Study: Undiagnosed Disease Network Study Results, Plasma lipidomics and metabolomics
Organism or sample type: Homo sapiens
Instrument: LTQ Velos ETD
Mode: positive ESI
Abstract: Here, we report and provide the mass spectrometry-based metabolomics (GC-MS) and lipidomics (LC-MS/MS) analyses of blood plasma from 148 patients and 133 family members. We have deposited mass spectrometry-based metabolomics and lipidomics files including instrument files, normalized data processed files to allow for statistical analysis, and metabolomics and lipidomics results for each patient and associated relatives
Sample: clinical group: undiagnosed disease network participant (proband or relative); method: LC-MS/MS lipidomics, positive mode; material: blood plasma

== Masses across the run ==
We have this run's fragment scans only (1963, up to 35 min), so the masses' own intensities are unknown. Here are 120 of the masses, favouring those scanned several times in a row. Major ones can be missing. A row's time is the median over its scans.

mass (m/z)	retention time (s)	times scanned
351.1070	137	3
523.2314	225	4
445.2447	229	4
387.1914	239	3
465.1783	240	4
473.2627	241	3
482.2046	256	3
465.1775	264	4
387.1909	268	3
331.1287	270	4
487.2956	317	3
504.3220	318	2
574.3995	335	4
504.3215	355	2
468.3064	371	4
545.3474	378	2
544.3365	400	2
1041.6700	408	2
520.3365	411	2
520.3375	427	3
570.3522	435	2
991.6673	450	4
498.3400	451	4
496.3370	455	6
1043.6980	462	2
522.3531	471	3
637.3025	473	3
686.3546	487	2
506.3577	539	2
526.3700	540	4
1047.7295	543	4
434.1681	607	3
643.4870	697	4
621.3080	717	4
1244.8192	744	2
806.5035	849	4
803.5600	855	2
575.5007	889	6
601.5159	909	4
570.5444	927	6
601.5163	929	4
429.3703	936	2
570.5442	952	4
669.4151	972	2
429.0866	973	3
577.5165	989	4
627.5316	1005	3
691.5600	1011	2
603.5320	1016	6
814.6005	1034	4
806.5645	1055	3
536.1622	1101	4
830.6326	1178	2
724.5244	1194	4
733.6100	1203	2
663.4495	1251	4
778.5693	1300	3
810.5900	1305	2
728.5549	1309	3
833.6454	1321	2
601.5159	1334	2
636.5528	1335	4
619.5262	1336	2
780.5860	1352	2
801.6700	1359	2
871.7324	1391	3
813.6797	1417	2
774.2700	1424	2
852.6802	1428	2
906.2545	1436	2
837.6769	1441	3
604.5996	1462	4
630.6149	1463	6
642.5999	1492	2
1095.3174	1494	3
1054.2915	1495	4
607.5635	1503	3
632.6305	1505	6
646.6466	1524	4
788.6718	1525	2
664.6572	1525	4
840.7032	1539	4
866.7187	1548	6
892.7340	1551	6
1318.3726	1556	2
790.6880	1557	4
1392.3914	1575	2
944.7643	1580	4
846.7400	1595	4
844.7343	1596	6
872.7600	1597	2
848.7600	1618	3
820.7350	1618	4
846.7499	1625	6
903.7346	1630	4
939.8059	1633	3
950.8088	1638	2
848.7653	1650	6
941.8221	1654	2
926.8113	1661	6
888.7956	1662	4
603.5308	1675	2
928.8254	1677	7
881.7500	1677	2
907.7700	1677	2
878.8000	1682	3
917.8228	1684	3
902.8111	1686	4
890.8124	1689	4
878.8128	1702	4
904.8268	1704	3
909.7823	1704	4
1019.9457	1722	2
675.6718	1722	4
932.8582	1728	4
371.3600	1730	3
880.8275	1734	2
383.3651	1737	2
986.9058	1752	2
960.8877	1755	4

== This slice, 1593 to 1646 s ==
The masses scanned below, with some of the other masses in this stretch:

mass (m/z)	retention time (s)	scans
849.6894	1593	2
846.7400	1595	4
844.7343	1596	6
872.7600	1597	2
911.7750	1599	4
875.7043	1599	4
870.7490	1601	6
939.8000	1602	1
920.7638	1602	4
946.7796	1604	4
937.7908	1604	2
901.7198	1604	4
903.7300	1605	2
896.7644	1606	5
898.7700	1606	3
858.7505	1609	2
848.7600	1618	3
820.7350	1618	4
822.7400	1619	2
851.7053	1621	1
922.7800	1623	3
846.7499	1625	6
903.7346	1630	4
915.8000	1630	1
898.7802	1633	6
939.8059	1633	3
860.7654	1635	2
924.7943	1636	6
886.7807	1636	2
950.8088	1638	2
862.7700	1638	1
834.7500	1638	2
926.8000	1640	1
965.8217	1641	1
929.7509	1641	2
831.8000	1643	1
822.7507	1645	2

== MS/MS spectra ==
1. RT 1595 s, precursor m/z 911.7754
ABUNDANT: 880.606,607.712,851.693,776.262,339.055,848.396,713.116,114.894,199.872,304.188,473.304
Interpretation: Tentative composition C57H103N2O6+. Another ion of the same compound would help confirm this.

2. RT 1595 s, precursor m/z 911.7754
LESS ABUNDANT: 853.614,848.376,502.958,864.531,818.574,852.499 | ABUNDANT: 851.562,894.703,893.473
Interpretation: Tentative composition C57H103N2O6+. Another ion of the same compound would help confirm this.

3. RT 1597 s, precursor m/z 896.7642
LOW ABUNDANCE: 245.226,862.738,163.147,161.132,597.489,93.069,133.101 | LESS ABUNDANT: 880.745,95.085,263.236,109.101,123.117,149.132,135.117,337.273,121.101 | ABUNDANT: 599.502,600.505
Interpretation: [M+NH4]+ of TG 54:6, C57H98O6 (rule-based lipid annotation). Sum composition; the individual chains are not resolved.
Assigned peaks: 880.745 C57H100O6+•; 599.502 C39H67O4+; 337.273 C21H37O3+; 263.236 C18H31O+; 245.226 C18H29+; 163.147 C12H19+; 161.132 C12H17+; 149.132 C11H17+; 135.117 C10H15+; 133.101 C10H13+; 123.117 C9H15+; 121.101 C9H13+; 109.101 C8H13+; 95.085 C7H11+; 93.069 C7H9+

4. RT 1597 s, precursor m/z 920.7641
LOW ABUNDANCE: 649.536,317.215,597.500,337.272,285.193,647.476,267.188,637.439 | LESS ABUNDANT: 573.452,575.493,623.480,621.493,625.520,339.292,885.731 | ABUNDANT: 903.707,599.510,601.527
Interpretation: Ion formula C59H102NO6+; adduct and structure open. Confidence 0.95.
Assigned peaks: 885.731 C59H97O5+; 649.536 C40H73O6+; 625.520 C41H69O4+; 621.493 C37H67NO6+•; 573.452 C39H59NO2+•

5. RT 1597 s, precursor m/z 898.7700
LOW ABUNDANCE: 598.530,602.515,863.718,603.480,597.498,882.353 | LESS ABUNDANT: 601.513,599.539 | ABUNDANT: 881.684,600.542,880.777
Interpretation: Tentative composition C57H102NO6+. What was isolated is the M+2 isotope of that ion.

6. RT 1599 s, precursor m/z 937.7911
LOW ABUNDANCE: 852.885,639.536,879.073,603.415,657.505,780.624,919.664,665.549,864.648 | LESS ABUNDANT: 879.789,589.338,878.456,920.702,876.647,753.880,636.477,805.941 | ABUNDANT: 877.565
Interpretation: Tentative composition C59H105N2O6+. Another ion of the same compound would help confirm this.

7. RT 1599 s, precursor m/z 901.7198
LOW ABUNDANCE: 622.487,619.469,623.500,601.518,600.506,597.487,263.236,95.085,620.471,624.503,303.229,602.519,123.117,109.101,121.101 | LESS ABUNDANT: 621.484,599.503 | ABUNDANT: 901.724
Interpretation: Comes out with scan 3, and together they fit one molecule, C57H98O6, as [M+NH4]+ there and [M+Na]+ here. That would make the ion C57H98NaO6+.
Assigned peaks: 901.724 C57H98NaO6+ precursor; 601.518 C39H69O4+; 599.503 C39H67O4+; 597.487 C39H65O4+; 303.229 C18H32NaO2+; 263.236 C18H31O+; 95.085 C7H11+

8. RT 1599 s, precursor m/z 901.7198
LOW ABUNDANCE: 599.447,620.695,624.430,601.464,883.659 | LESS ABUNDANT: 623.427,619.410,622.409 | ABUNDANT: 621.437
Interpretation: Appears at about the same time as scan 3, and together they fit one molecule, C57H98O6, as [M+NH4]+ there and [M+Na]+ here. So this ion is probably C57H98NaO6+.

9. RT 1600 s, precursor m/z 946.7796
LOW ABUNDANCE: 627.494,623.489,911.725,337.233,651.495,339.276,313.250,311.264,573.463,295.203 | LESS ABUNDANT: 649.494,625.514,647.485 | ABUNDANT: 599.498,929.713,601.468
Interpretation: Ion formula C61H104NO6+; adduct and structure open.

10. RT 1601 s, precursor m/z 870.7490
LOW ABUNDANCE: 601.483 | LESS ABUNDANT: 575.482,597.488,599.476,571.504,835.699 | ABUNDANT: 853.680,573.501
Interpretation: Tentative composition C55H100NO6+. Much of the strong signal is not assigned to this ion.

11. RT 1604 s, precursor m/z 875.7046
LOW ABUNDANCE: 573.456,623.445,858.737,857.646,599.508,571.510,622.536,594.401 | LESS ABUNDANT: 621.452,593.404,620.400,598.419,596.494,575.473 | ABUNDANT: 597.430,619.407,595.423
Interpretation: Ion formula C55H96NaO6+; adduct and structure open. A better scan would help confirm this.

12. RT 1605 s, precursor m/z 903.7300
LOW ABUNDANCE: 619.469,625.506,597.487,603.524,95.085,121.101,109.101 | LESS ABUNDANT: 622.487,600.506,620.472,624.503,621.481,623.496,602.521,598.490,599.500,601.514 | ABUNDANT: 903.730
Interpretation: By mass alone: 121.101 C9H13+, 109.101 C8H13+, 95.085 C7H11+.

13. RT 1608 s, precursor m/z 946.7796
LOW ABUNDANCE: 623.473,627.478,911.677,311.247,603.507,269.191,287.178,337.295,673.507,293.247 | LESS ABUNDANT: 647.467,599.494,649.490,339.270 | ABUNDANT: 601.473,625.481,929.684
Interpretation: Tentative composition C61H104NO6+.

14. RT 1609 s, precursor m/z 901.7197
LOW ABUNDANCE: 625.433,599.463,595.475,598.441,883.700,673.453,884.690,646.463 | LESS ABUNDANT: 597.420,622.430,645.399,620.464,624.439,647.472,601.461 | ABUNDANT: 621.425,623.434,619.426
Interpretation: This mass peaks at the same time as that of scan 3, and the two masses fit one molecule, C57H98O6, as [M+NH4]+ there and [M+Na]+ here. The ion is then C57H98NaO6+.

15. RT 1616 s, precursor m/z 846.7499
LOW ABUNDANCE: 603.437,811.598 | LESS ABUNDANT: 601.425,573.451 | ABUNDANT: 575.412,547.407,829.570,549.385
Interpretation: Tentative composition C53H100NO6+. Much of the strong signal is not assigned to this ion.

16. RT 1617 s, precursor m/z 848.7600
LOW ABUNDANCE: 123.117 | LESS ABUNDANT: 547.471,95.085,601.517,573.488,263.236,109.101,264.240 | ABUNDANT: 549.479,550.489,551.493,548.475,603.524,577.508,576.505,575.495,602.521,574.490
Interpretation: Tentative composition C53H100NO6+. What was isolated is the M+2 isotope of that ion.

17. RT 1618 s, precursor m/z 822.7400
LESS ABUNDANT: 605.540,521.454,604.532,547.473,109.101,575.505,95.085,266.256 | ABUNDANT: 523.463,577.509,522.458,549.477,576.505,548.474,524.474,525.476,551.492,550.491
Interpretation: Tentative composition C51H98NO6+. What was isolated is the M+2 isotope of that ion.

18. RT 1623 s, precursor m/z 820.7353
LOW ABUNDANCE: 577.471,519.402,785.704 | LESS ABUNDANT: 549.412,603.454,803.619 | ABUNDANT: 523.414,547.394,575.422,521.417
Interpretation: Ion formula C51H98NO6+; adduct and structure open. A better scan would help confirm this. Much of the strong signal is not assigned to this ion.

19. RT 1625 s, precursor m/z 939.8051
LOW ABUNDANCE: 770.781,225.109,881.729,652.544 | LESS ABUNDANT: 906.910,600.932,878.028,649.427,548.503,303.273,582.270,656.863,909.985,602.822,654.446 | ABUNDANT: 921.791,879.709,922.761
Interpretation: Tentative composition C59H107N2O6+. Another ion of the same compound would help confirm this.

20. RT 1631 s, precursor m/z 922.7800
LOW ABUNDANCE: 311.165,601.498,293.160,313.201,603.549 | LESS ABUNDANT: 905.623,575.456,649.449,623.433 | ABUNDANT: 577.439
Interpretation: Ion formula C59H104NO6+; adduct and structure open. A better scan would help confirm this.

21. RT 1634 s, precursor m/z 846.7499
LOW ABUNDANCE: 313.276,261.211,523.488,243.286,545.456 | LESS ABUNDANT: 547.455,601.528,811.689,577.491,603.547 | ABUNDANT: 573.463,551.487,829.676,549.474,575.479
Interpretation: Tentative composition C53H100NO6+. A better scan would help confirm this. Much of the strong signal is not assigned to this ion.

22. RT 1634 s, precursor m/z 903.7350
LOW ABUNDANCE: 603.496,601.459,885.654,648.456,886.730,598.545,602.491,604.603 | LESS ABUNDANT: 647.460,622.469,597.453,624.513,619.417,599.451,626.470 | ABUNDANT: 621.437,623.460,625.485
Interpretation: Ion formula C57H100NaO6+; adduct and structure open. A better scan would help confirm this.

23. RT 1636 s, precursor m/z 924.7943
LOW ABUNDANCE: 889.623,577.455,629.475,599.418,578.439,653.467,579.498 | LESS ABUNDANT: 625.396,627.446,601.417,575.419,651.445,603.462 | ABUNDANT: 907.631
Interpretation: Ion formula C59H106NO6+; adduct and structure open. A better scan would help confirm this. Much of the strong signal is not assigned to this ion.

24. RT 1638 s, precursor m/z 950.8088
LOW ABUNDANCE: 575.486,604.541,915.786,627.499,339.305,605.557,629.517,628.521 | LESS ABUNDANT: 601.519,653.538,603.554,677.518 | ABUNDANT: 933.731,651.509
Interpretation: Tentative composition C61H108NO6+. A better scan would help confirm this. Much of the strong signal is not assigned to this ion.

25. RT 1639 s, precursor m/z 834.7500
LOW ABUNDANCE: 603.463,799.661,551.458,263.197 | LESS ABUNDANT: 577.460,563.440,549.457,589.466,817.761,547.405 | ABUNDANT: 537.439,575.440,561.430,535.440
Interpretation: Tentative composition C52H100NO6+. Much of the strong signal is not assigned to this ion.

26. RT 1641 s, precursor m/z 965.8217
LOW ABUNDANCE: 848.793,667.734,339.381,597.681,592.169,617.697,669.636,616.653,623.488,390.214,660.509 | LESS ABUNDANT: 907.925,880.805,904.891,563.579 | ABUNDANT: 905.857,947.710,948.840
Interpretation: Tentative composition C61H109N2O6+. Another ion of the same compound would help confirm this.

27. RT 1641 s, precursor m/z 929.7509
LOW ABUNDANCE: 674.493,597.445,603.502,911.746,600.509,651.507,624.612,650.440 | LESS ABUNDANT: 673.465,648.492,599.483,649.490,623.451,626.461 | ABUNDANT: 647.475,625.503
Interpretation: Ion formula C59H102NaO6+; adduct and structure open. A better scan would help confirm this.

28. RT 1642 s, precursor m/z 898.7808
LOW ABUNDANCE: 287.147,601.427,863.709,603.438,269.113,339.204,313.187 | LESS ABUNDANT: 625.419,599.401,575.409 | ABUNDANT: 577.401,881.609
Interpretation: Tentative composition C57H104NO6+. A better scan would help confirm this. Much of the strong signal is not assigned to this ion.

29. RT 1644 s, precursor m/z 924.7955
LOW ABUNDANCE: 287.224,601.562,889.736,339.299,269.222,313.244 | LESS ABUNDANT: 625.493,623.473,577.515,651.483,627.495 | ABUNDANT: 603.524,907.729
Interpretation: Tentative composition C59H106NO6+.

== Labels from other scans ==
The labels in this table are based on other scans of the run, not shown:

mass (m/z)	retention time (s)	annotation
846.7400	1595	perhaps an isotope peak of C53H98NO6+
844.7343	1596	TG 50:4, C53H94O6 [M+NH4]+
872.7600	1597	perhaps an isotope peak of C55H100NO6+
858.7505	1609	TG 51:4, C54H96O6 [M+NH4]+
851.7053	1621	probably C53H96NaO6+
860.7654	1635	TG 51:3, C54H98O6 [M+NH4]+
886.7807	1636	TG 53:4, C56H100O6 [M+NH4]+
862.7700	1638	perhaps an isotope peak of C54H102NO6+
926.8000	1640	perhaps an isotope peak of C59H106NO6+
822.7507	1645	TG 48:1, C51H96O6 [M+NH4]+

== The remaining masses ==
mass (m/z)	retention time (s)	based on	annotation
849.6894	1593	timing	probably [M+Na]+ of the molecule that gives 844.7343 (TG 50:4)
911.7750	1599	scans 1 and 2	tentatively C57H103N2O6+
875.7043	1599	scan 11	probably C55H96NaO6+
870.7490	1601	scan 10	tentatively C55H100NO6+ (the spectrum may be mixed)
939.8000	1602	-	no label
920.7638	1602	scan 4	C59H102NO6+
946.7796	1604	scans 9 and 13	probably C61H104NO6+
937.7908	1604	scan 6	tentatively C59H105N2O6+
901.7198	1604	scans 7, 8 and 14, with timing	probably [M+Na]+ of the molecule that gives 896.7644 (TG 54:6)
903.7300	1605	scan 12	no label
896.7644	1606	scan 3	TG 54:6, C57H98O6 [M+NH4]+
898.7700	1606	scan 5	perhaps an isotope peak of C57H102NO6+
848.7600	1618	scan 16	perhaps an isotope peak of C53H100NO6+
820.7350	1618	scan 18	probably C51H98NO6+ (the spectrum may be mixed)
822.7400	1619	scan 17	perhaps an isotope peak of C51H98NO6+
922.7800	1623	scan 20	probably C59H104NO6+
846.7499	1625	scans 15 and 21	tentatively C53H100NO6+ (the spectrum may be mixed)
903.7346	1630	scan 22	probably C57H100NaO6+
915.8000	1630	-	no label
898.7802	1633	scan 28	tentatively C57H104NO6+ (the spectrum may be mixed)
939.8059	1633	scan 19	tentatively C59H107N2O6+
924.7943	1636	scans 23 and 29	probably C59H106NO6+ (the spectrum may be mixed)
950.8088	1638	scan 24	tentatively C61H108NO6+ (the spectrum may be mixed)
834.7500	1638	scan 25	tentatively C52H100NO6+ (the spectrum may be mixed)
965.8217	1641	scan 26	tentatively C61H109N2O6+
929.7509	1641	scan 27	probably C59H102NaO6+
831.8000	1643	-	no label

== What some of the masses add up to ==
- At 1596 s, 2 masses probably come from one molecule, TG 50:4 (C53H94O6): 844.7343 [M+NH4]+ and 849.6894 [M+Na]+.
- At 1606 s, 2 masses probably come from one molecule, TG 54:6 (C57H98O6): 896.7644 [M+NH4]+ and 901.7198 [M+Na]+.